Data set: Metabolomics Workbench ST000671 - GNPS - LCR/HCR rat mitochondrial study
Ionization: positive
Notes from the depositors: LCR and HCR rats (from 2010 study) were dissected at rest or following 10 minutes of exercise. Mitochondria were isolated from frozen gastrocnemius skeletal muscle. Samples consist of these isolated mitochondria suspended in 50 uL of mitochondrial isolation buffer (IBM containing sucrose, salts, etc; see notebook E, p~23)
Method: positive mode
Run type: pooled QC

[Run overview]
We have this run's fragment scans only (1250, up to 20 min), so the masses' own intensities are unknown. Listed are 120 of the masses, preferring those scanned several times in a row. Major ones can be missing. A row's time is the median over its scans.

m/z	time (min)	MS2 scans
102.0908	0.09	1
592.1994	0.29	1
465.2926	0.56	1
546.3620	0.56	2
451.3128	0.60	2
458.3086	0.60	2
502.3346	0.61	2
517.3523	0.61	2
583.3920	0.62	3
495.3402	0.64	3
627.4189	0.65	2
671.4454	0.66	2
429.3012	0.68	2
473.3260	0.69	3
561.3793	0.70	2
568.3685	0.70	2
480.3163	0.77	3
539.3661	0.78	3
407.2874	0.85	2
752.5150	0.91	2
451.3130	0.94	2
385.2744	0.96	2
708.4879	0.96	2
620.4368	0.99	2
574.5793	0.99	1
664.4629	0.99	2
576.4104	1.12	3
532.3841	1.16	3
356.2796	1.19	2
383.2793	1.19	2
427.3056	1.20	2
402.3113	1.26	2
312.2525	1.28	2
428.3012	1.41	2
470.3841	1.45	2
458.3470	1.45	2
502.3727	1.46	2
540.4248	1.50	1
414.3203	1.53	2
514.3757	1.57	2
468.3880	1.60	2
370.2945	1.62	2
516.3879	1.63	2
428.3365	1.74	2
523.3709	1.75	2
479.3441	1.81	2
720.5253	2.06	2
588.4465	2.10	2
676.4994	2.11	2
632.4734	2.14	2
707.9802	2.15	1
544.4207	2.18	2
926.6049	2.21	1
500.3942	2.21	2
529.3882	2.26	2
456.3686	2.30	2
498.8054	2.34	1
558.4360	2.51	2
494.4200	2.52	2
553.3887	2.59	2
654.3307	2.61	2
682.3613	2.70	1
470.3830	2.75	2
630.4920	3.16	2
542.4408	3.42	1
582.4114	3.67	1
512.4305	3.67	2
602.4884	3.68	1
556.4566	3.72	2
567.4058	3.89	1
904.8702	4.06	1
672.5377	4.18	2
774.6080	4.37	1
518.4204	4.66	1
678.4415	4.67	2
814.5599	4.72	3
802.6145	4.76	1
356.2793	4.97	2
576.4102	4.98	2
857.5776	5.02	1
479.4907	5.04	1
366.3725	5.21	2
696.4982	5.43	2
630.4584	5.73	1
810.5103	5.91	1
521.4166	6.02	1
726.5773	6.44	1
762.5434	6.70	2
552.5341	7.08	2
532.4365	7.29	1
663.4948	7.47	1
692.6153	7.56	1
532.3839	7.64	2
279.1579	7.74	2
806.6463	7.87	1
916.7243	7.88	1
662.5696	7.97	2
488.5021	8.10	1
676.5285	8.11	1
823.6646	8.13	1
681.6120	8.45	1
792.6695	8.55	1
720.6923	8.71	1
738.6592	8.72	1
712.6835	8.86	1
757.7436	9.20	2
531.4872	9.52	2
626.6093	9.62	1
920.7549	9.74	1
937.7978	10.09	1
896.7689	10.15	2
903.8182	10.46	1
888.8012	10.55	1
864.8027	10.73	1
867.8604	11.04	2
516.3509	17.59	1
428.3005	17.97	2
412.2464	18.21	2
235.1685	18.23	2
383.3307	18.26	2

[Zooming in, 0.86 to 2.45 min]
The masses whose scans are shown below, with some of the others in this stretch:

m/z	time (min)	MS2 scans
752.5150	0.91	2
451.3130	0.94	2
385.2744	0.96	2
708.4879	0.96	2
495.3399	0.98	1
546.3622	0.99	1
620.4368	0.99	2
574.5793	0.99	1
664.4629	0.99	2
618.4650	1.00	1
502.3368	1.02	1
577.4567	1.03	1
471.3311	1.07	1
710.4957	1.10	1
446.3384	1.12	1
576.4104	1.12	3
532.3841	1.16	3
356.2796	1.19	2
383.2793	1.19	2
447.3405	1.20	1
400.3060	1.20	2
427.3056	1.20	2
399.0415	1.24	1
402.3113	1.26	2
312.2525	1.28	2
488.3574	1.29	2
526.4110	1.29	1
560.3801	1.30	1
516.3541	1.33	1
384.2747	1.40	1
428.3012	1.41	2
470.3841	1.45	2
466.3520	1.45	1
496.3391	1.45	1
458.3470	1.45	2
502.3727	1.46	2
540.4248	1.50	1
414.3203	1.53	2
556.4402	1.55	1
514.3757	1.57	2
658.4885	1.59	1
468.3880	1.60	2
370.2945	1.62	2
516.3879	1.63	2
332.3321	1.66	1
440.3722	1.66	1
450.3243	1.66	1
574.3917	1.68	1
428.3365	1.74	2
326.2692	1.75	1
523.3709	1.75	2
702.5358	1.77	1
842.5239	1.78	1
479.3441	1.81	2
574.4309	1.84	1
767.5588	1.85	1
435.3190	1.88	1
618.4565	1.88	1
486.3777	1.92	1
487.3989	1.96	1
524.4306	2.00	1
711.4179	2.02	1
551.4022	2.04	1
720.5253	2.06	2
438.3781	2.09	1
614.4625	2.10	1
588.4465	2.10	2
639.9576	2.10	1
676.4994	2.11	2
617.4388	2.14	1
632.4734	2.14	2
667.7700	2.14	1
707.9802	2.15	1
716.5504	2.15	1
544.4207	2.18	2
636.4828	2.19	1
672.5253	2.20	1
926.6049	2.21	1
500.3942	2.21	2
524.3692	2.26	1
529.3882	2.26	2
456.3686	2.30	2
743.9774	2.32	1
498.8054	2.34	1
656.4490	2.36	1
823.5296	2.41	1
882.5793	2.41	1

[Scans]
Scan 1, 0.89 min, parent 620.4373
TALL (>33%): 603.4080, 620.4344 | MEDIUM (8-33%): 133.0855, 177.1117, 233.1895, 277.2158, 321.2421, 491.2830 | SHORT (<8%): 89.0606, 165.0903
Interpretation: Tentatively Igepal CA, CC(C)(C)CC(C)(C)c1ccc(OCCOCCOCCOCCOCCOCCOCCOCCOCCO)cc1 (C32H58O10, [M+NH4]+). Class: Benzene and substituted derivatives.
Fragment ions: 89.0606 C4H9O2+; 133.0855 C6H13O3+; 165.0903 C10H13O2+; 177.1117 C8H17O4+; 233.1895 C16H25O+; 277.2158 C18H29O2+; 321.2421 C20H33O3+; 491.2830 C24H43O10+; 603.4080 C32H59O10+ loss of NH3; 620.4344 C32H62NO10+ precursor
Possible structures for C32H58O10 [M+NH4]+ (probability): Igepal CA, CC(C)(C)CC(C)(C)c1ccc(OCCOCCOCCOCCOCCOCCOCCOCCOCCO)cc1, p=0.56; CCCCCCCCc1ccc(OCCOCCOCCOCCOCCOCCOCCOCCOCCO)cc1, p=0.13; other, p=0.31

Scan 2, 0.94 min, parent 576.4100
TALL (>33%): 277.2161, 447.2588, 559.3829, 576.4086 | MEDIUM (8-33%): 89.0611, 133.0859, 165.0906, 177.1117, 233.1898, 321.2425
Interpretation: Likely Anapoe-X-114, CC(C)(C)CC(C)(C)c1ccc(OCCOCCOCCOCCOCCOCCOCCOCCO)cc1 (C30H54O9, [M+NH4]+). Class: Benzene and substituted derivatives.
Fragment ions: 133.0859 C6H13O3+ from *CCOCCOCCO; 165.0906 C10H13O2+; 177.1117 C8H17O4+ from *CCOCCOCCOCCO; 233.1898 C16H25O+ from *CCOc1ccc(C(C)(C)CC(C)(C)C)cc1; 277.2161 C18H29O2+ from *CCOCCOc1ccc(C(C)(C)CC(C)(C)C)cc1; 447.2588 C22H39O9+ from *c1ccc(OCCOCCOCCOCCOCCOCCOCCOCCO)cc1; 559.3829 C30H55O9+ loss of NH3; 576.4086 C30H58NO9+ precursor
Possible structures for C30H54O9 [M+NH4]+ (probability): Anapoe-X-114, CC(C)(C)CC(C)(C)c1ccc(OCCOCCOCCOCCOCCOCCOCCOCCO)cc1, p=0.72; CCCCCCCCc1ccc(OCCOCCOCCOCCOCCOCCOCCOCCO)cc1, p=0.04; other, p=0.24

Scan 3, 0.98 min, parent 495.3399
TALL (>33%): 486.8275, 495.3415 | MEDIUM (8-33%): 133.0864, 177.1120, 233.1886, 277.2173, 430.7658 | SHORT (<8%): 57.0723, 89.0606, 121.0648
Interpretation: By mass alone: 133.0864 C6H13O3+, 89.0606 C4H9O2+. Possible markers: 133.0864 (polyethylene glycol unit).

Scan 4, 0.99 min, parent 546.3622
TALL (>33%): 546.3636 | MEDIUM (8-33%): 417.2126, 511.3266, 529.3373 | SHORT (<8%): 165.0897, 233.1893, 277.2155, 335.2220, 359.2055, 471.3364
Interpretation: Likely formula C28H48O9 ([M+NH4]+, ion C28H52NO9+). This scan alone may not settle the call.
Fragment ions: 233.1893 C16H25O+; 277.2155 C18H29O2+; 359.2055 C18H31O7+; 417.2126 C20H33O9+; 511.3266 C28H47O8+ loss of H2O + NH3; 529.3373 C28H49O9+ loss of NH3; 546.3636 C28H52NO9+ precursor
Possible structures for C28H48O9 [M+NH4]+ (probability): CC(C)(C)CC(C)(C)c1ccc(OCCOCCOCCOCCOCCOCCOCC(=O)O)cc1 (in silico), p=0.15; CCCCCCCCc1ccc(OCCOCCOCCOCCOCCOCCOCC(=O)O)cc1, p=0.08; other, p=0.77

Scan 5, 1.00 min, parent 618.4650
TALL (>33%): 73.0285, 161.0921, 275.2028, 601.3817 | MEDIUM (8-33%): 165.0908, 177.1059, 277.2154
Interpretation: By mass alone: 161.0921 C6H13N2O3+, 73.0285 C3H5O2+.

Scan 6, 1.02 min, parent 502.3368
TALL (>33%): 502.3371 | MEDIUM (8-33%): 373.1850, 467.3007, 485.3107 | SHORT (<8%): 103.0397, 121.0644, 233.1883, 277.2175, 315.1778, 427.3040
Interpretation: Tentative composition C22H44N7O6+. This spectrum alone may not be enough to confirm it.
Fragment ions: 103.0397 C4H7O3+; 121.0644 C8H9O+; 233.1883 C14H23N3+•; 315.1778 C12H23N6O4+; 373.1850 C14H25N6O6+; 427.3040 C20H39N6O4+ loss of C2H5NO2; 467.3007 C22H39N6O5+ loss of H2O + NH3; 485.3107 C22H41N6O6+ loss of NH3; 502.3371 C22H44N7O6+ precursor

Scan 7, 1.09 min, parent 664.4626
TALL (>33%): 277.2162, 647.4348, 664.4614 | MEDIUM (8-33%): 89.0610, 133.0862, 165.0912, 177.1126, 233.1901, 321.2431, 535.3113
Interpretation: Likely formula C34H62O11 ([M+NH4]+, ion C34H66NO11+). Class: Benzene and substituted derivatives.
Fragment ions: 133.0862 C6H13O3+; 165.0912 C10H13O2+; 177.1126 C8H17O4+; 233.1901 C16H25O+; 277.2162 C18H29O2+; 321.2431 C20H33O3+; 535.3113 C26H47O11+; 647.4348 C34H63O11+ loss of NH3; 664.4614 C34H66NO11+ precursor
Possible structures for C34H62O11 [M+NH4]+ (probability): Oxtoxynol-10, CC(C)(C)CC(C)(C)c1ccc(OCCOCCOCCOCCOCCOCCOCCOCCOCCOCCO)cc1, p=0.48; other, p=0.52

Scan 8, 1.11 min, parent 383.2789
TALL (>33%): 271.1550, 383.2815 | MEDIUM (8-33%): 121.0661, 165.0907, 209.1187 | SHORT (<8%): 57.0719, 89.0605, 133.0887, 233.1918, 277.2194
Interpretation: Likely Triton X-45(n=4), CC(C)(C)CC(C)(C)c1ccc(OCCOCCOCCOCCO)cc1 (C22H38O5, [M+H]+). Class: Benzene and substituted derivatives.
Fragment ions: 165.0907 C10H13O2+; 209.1187 C12H17O3+; 271.1550 C14H23O5+ from *c1ccc(OCCOCCOCCOCCO)cc1; 383.2815 C22H39O5+ precursor
Possible structures for C22H38O5 [M+H]+ (probability): Triton X-45(n=4), CC(C)(C)CC(C)(C)c1ccc(OCCOCCOCCOCCO)cc1, p=0.75; other, p=0.25

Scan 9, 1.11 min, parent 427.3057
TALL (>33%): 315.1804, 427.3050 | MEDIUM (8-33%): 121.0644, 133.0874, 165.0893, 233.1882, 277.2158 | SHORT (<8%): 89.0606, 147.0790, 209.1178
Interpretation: Likely CC(C)(C)CC(C)(C)c1ccc(OCCOCCOCCOCCOCCO)cc1 (C24H42O6, [M+H]+). Class: Benzene and substituted derivatives.
Fragment ions: 121.0644 C8H9O+; 209.1178 C12H17O3+; 277.2158 C18H29O2+ from *CCOCCOc1ccc(C(C)(C)CC(C)(C)C)cc1; 315.1804 C16H27O6+ from *c1ccc(OCCOCCOCCOCCOCCO)cc1; 427.3050 C24H43O6+ precursor
Possible structures for C24H42O6 [M+H]+ (probability): CC(C)(C)CC(C)(C)c1ccc(OCCOCCOCCOCCOCCO)cc1, p=0.71; other, p=0.29

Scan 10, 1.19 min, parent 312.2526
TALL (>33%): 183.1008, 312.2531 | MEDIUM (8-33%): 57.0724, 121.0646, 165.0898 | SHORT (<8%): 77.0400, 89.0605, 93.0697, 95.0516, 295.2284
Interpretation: Likely NP-40, CC(C)(C)CC(C)(C)c1ccc(OCCOCCO)cc1 (C18H30O3, [M+NH4]+).
Fragment ions: 121.0646 C8H9O+; 183.1008 C10H15O3+ from *c1ccc(OCCOCCO)cc1; 312.2531 C18H34NO3+ precursor
Possible structures for C18H30O3 [M+NH4]+ (probability): NP-40, CC(C)(C)CC(C)(C)c1ccc(OCCOCCO)cc1, p=0.75; other, p=0.25

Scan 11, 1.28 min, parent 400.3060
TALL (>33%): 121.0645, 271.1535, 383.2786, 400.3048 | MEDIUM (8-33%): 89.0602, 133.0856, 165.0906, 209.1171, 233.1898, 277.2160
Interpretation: [M+NH4]+ of C22H38O5; a weak lead is Triton X-45(n=4), CC(C)(C)CC(C)(C)c1ccc(OCCOCCOCCOCCO)cc1 or something close to it. Class: Benzene and substituted derivatives.
Fragment ions: 121.0645 C8H9O+; 165.0906 C10H13O2+; 209.1171 C12H17O3+; 271.1535 C14H23O5+; 383.2786 C22H39O5+ loss of NH3; 400.3048 C22H42NO5+ precursor
Possible structures for C22H38O5 [M+NH4]+ (probability): Triton X-45(n=4), CC(C)(C)CC(C)(C)c1ccc(OCCOCCOCCOCCO)cc1, p=0.40; CCCCCC(C)(C)c1ccc(OCCOCCOCCOCCO)cc1, p=0.03; other, p=0.57

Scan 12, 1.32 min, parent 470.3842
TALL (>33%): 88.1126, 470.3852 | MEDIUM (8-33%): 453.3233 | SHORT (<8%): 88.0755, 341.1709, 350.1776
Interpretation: Ranked ion formulas (unconfirmed): C27H52NO5+, score 0.48. By mass alone: 88.1126 C5H14N+, 88.0755 C4H10NO+.

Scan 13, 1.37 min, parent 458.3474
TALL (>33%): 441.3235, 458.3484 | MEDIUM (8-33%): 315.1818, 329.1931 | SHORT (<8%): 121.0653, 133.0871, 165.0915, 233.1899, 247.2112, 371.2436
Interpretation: Tentatively COCCOCCOCCOCCOCCOc1ccc(C(C)(C)CC(C)(C)C)cc1 (C25H44O6, [M+NH4]+). Class: Benzene and substituted derivatives.
Fragment ions: 121.0653 C8H9O+; 165.0915 C10H13O2+; 233.1899 C16H25O+; 315.1818 C16H27O6+; 371.2436 C20H35O6+ loss of C5H13N; 441.3235 C25H45O6+ loss of NH3; 458.3484 C25H48NO6+ precursor
Possible structures for C25H44O6 [M+NH4]+ (probability): COCCOCCOCCOCCOCCOc1ccc(C(C)(C)CC(C)(C)C)cc1, p=0.56; CCCCCCC(C)(C)c1ccc(OCCOCCOCCOCCOCCO)cc1, p=0.04; CCC(C)(C)CC(C)(C)c1ccc(OCCOCCOCCOCCOCCO)cc1 (in silico), p=0.03; other, p=0.37

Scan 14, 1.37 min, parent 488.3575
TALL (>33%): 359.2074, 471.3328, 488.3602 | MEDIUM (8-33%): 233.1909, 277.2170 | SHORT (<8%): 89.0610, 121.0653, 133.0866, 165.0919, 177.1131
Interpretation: [M+NH4]+ of C26H46O7; a weak lead is CC(C)(C)CC(C)(C)c1ccc(OCCOCCOCCOCCOCCOCCO)cc1 or something close to it. Class: Benzene and substituted derivatives.
Fragment ions: 121.0653 C8H9O+; 165.0919 C10H13O2+; 233.1909 C16H25O+; 359.2074 C18H31O7+; 471.3328 C26H47O7+ loss of NH3; 488.3602 C26H50NO7+ precursor
Possible structures for C26H46O7 [M+NH4]+ (probability): CC(C)(C)CC(C)(C)c1ccc(OCCOCCOCCOCCOCCOCCO)cc1, p=0.46; other, p=0.54

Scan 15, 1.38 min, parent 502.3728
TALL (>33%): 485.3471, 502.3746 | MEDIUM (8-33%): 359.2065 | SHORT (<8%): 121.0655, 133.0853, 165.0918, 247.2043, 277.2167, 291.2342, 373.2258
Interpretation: Likely formula C27H48O7 ([M+NH4]+, ion C27H52NO7+).
Fragment ions: 121.0655 C8H9O+; 165.0918 C10H13O2+; 247.2043 C17H27O+; 359.2065 C18H31O7+; 485.3471 C27H49O7+ loss of NH3; 502.3746 C27H52NO7+ precursor
Possible structures for C27H48O7 [M+NH4]+ (probability): CCCCCCC(C)(C)c1ccc(OCCOCCOCCOCCOCCOCCO)cc1, p=0.13; CCCCCCCCCc1ccc(OCCOCCOCCOCCOCCOCCO)cc1, p=0.12; other, p=0.75

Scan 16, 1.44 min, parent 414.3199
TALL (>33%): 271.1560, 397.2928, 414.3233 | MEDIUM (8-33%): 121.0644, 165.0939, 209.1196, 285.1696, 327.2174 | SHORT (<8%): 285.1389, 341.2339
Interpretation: Likely formula C23H40O5 ([M+NH4]+, ion C23H44NO5+). This scan alone may not settle the call.
Fragment ions: 121.0644 C8H9O+; 285.1696 C15H25O5+; 327.2174 C18H31O5+ loss of C5H13N; 341.2339 C19H33O5+ loss of C4H11N; 397.2928 C23H41O5+ loss of NH3; 414.3233 C23H44NO5+ precursor
Possible structures for C23H40O5 [M+NH4]+ (probability): CCCCCCC(C)(C)c1ccc(OCCOCCOCCOCCO)cc1, p=0.28; other, p=0.72

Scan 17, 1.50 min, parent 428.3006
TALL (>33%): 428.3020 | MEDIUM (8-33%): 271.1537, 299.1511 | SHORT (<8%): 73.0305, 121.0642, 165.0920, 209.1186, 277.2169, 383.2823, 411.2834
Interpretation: Likely formula C23H38O6 ([M+NH4]+, ion C23H42NO6+). Class: Benzene and substituted derivatives.
Fragment ions: 121.0642 C8H9O+; 165.0920 C10H13O2+; 209.1186 C12H17O3+; 271.1537 C14H23O5+; 277.2169 C18H29O2+; 428.3020 C23H42NO6+ precursor
Possible structures for C23H38O6 [M+NH4]+ (probability): CC(C)(C)CC(C)(C)c1ccc(OCCOCCOCCOCCOC=O)cc1 (in silico), p=0.19; other, p=0.81

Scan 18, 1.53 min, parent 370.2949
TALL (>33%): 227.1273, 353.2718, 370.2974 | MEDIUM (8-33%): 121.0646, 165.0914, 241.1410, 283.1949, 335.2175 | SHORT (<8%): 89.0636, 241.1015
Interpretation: Likely formula C21H36O4 ([M+NH4]+, ion C21H40NO4+). This scan alone may not settle the call.
Fragment ions: 121.0646 C8H9O+; 165.0914 C10H13O2+; 227.1273 C12H19O4+; 370.2974 C21H40NO4+ precursor
Possible structures for C21H36O4 [M+NH4]+ (probability): CCCCCCC(C)(C)c1ccc(OCCOCCOCCO)cc1, p=0.34; other, p=0.66

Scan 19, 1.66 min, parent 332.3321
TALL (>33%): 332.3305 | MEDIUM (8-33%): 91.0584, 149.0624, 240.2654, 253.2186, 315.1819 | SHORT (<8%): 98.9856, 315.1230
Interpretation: Tentative composition C23H42N+.

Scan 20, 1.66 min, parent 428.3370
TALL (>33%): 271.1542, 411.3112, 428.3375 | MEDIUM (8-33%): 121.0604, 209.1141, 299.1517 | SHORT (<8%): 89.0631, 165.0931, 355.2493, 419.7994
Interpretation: Tentative composition C24H46NO5+. This spectrum alone may not be enough to confirm it.
Fragment ions: 271.1542 C14H23O5+; 355.2493 C20H35O5+ loss of C4H11N; 411.3112 C24H43O5+ loss of NH3; 428.3375 C24H46NO5+ precursor
Possible structures for C24H42O5 [M+NH4]+ (probability): CCOCCOCCOCCOCCOc1ccc(C(C)(C)CC(C)(C)C)cc1, p=0.20; other, p=0.80

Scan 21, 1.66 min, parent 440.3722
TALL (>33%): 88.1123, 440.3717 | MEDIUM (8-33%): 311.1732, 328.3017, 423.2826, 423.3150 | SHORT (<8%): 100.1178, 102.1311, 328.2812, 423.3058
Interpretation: Ranked ion formulas (unconfirmed): C26H50NO4+, score 0.31. By mass alone: 88.1123 C5H14N+.

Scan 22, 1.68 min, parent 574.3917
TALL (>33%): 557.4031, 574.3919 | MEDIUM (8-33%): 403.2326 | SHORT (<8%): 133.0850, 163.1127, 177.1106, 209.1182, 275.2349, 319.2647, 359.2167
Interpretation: By mass alone: 163.1127 C11H15O+.

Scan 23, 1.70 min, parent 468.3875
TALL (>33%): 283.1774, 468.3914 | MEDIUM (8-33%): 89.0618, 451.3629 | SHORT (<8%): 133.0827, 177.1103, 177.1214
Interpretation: Ion formula C24H54NO7+; adduct and structure open. This scan alone may not settle the call.

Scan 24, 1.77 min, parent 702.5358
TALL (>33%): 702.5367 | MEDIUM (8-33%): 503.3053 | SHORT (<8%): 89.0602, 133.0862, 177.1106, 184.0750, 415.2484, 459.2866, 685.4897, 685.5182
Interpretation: Tentative composition C35H76NO12+. This spectrum alone may not be enough to confirm it.
Fragment ions: 89.0602 C4H9O2+; 133.0862 C6H13O3+; 184.0750 C12H10NO+; 503.3053 C22H47O12+; 702.5367 C35H76NO12+ precursor
Possible structures for C35H72O12 [M+NH4]+ (probability): CCCCCCCCCCCCCOCCOCCOCCOCCOCCOCCOCCOCCOCCOCCOCCO, p=0.17; CC(C)CCCCCCCCCCOCCOCCOCCOCCOCCOCCOCCOCCOCCOCCOCCO, p=0.03; other, p=0.80

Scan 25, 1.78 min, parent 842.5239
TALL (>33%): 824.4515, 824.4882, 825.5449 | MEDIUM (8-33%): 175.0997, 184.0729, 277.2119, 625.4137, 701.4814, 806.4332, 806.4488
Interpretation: Not annotated.

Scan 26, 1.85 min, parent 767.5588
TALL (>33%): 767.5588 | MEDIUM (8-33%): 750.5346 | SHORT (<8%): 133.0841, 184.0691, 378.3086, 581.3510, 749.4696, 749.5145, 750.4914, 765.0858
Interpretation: Losses from the precursor: NH3 to 750.5346.

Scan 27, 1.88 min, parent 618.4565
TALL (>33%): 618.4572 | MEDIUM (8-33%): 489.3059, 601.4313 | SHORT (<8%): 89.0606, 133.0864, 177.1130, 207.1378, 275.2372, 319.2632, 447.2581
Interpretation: Ranked ion formulas (unconfirmed): C33H64NO9+, score 0.88. Top candidate: [M+NH4]+ of C33H60O9. If C33H64NO9+: peaks explained: 601.4313 C33H61O9+, 489.3059 C25H45O9+, 447.2581 C22H39O9+, 319.2632 C21H35O2+, 275.2372 C19H31O+, 207.1378 C13H19O2+. Losses from the precursor: NH3 to 601.4313.

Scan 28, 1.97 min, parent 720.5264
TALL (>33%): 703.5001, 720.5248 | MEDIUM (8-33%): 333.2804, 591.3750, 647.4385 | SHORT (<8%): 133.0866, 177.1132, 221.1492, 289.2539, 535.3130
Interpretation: Losses from the precursor: NH3 to 703.5001. By mass alone: 133.0866 C6H13O3+. Possible markers: 133.0866 (polyethylene glycol unit).

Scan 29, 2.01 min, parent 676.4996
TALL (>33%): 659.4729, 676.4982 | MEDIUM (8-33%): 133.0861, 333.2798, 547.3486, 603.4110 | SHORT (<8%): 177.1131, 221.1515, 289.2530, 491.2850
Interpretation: Likely formula C36H66O10 ([M+NH4]+, ion C36H70NO10+). Class: Benzene and substituted derivatives.
Fragment ions: 289.2530 C20H33O+; 333.2798 C22H37O2+; 491.2850 C24H43O10+; 547.3486 C28H51O10+; 603.4110 C32H59O10+ loss of C4H11N; 659.4729 C36H67O10+ loss of NH3; 676.4982 C36H70NO10+ precursor

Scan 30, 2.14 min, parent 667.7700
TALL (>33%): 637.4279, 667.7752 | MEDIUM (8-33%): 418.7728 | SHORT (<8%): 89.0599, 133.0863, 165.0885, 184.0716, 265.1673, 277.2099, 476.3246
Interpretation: By mass alone: 133.0863 C6H13O3+, 89.0599 C4H9O2+.

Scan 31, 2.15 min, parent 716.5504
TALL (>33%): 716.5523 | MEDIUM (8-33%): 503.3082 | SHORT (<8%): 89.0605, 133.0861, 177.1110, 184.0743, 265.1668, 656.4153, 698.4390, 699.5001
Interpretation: Tentative composition C36H78NO12+. This spectrum alone may not be enough to confirm it.
Fragment ions: 89.0605 C4H9O2+; 133.0861 C6H13O3+; 503.3082 C22H47O12+; 716.5523 C36H78NO12+ precursor
Possible structures for C36H74O12 [M+NH4]+ (probability): CCCCCCCCCCCCCCOCCOCCOCCOCCOCCOCCOCCOCCOCCOCCOCCO, p=0.20; other, p=0.80

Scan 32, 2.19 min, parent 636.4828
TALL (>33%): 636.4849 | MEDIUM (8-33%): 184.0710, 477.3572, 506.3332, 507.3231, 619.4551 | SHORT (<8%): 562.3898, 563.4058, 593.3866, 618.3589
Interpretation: Losses from the precursor: NH3 to 619.4551.

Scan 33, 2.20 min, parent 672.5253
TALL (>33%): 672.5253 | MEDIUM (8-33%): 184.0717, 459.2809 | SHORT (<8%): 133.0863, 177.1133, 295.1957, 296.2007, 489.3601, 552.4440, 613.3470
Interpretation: By mass alone: 133.0863 C6H13O3+. Possible markers: 133.0863 (polyethylene glycol unit).

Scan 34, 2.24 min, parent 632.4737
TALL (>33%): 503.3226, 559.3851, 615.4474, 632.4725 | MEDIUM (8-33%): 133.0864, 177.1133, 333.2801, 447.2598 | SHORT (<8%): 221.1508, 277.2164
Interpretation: Tentative composition C34H66NO9+.
Fragment ions: 277.2164 C18H29O2+; 333.2801 C22H37O2+; 447.2598 C22H39O9+; 503.3226 C26H47O9+; 559.3851 C30H55O9+ loss of C4H11N; 615.4474 C34H63O9+ loss of NH3; 632.4725 C34H66NO9+ precursor
Possible structures for C34H62O9 [M+NH4]+ (probability): CC(C)(C)CC(C)(C)c1ccc(OCCOCCOCCOCCOCCOCCOCCOCCO)c(C(C)(C)C)c1 (in silico), p=0.10; CC(C)(C)c1ccc(OCCOCCOCCOCCOCCOCCOCCOCCO)c(C(C)(C)C)c1C(C)(C)C, p=0.07; CC(C)(C)c1cc(C(C)(C)C)c(OCCOCCOCCOCCOCCOCCOCCOCCO)c(C(C)(C)C)c1 (in silico), p=0.03; other, p=0.80

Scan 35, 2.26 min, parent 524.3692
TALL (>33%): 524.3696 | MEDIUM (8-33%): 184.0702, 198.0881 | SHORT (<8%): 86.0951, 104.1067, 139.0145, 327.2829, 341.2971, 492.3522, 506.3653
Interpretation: Tentative composition C26H55NO7P+. This scan alone may not settle the call.

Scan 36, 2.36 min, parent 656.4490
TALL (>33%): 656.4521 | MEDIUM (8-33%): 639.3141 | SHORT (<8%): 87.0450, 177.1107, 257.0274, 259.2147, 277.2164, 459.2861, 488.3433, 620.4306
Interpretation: Losses from the precursor: 2 H2O to 620.4306. By mass alone: 87.0450 C4H7O2+.

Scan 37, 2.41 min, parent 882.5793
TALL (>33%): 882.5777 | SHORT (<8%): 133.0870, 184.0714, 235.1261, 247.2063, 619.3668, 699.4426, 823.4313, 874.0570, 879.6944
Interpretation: By mass alone: 133.0870 C6H13O3+. Possible markers: 133.0870 (polyethylene glycol unit).

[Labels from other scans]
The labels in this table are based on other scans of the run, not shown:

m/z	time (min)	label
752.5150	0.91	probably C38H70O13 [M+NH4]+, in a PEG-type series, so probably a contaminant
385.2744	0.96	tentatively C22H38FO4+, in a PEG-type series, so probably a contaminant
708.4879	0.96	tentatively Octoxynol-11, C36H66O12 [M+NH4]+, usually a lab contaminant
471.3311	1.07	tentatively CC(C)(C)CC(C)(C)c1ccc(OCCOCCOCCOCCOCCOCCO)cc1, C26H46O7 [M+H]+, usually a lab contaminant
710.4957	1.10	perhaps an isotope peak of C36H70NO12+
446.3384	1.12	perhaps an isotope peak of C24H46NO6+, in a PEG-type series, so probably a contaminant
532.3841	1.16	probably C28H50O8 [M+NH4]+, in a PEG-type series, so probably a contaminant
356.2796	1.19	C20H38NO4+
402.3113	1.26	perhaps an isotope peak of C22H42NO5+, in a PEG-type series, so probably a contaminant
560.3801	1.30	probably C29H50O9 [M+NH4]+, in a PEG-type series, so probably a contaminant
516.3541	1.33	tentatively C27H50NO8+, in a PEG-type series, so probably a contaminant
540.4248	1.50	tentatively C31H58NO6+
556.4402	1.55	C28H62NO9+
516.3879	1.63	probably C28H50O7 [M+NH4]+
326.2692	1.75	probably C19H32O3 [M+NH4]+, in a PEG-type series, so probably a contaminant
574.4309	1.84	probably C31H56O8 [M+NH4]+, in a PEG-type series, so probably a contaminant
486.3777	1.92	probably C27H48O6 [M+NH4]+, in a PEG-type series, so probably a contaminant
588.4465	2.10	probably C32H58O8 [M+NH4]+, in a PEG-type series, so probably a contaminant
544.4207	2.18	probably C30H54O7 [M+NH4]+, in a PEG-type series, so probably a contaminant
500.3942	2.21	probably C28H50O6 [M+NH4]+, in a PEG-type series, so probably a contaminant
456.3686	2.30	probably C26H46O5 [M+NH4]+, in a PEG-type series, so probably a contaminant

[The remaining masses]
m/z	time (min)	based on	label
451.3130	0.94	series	likely a PEG-type polymer or detergent, one of a series 44.026 Da apart in neutral mass
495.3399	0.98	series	likely a PEG-type polymer or detergent, one of a series 44.026 Da apart in neutral mass
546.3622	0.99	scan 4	probably C28H48O9 [M+NH4]+, in a PEG-type series, so probably a contaminant
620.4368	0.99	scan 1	tentatively Igepal CA, C32H58O10 [M+NH4]+, usually a lab contaminant
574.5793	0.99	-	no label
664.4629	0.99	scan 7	probably C34H62O11 [M+NH4]+, in a PEG-type series, so probably a contaminant
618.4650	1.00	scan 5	no label
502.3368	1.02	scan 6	tentatively C22H44N7O6+
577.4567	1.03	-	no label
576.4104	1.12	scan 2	likely Anapoe-X-114, C30H54O9 [M+NH4]+, usually a lab contaminant
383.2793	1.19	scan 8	likely Triton X-45(n=4), C22H38O5 [M+H]+, usually a lab contaminant
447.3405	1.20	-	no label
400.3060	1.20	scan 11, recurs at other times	tentatively Triton X-45(n=4) or an isomer, C22H38O5 [M+NH4]+, usually a lab contaminant (perhaps background, or a peak's tail)
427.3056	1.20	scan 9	likely CC(C)(C)CC(C)(C)c1ccc(OCCOCCOCCOCCOCCO)cc1, C24H42O6 [M+H]+, usually a lab contaminant
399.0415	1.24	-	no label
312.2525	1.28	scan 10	likely NP-40, C18H30O3 [M+NH4]+, usually a lab contaminant
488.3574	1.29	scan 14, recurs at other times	tentatively CC(C)(C)CC(C)(C)c1ccc(OCCOCCOCCOCCOCCOCCO)cc1 or an isomer, C26H46O7 [M+NH4]+, usually a lab contaminant (perhaps background, or a peak's tail)
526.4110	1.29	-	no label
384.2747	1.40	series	likely a PEG-type polymer or detergent, one of a series 44.026 Da apart in neutral mass
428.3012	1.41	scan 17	probably C23H38O6 [M+NH4]+, in a PEG-type series, so probably a contaminant
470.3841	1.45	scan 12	no label
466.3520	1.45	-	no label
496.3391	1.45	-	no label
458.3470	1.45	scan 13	tentatively COCCOCCOCCOCCOCCOc1ccc(C(C)(C)CC(C)(C)C)cc1, C25H44O6 [M+NH4]+, usually a lab contaminant
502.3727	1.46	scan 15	probably C27H48O7 [M+NH4]+, in a PEG-type series, so probably a contaminant
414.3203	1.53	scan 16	probably C23H40O5 [M+NH4]+, in a PEG-type series, so probably a contaminant
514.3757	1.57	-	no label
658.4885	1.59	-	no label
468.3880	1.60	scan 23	probably C24H54NO7+
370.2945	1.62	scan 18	probably C21H36O4 [M+NH4]+, in a PEG-type series, so probably a contaminant
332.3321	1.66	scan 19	tentatively C23H42N+
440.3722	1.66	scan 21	no label
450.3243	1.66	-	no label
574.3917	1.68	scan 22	no label
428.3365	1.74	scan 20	tentatively C24H46NO5+
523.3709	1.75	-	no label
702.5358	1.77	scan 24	tentatively C35H76NO12+
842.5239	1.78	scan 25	no label
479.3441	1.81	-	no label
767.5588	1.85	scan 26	no label
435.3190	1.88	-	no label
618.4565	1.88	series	likely a PEG-type polymer or detergent, one of a series 44.026 Da apart in neutral mass
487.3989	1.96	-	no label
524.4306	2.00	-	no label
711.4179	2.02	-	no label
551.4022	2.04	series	likely a PEG-type polymer or detergent, one of a series 44.026 Da apart in neutral mass
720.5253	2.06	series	likely a PEG-type polymer or detergent, one of a series 44.026 Da apart in neutral mass
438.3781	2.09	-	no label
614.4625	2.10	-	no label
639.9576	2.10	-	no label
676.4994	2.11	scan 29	probably C36H66O10 [M+NH4]+, in a PEG-type series, so probably a contaminant
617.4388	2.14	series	likely a PEG-type polymer or detergent, one of a series 44.026 Da apart in neutral mass
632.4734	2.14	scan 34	tentatively C34H66NO9+, in a PEG-type series, so probably a contaminant
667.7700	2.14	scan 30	no label
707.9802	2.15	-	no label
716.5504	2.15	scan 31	tentatively C36H78NO12+
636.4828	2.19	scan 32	no label
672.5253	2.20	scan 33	no label
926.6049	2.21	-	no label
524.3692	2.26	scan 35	tentatively C26H55NO7P+
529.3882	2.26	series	likely a PEG-type polymer or detergent, one of a series 44.026 Da apart in neutral mass
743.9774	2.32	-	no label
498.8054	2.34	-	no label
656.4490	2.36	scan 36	no label
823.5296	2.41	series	likely a PEG-type polymer or detergent, one of a series 44.026 Da apart in neutral mass
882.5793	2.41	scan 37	no label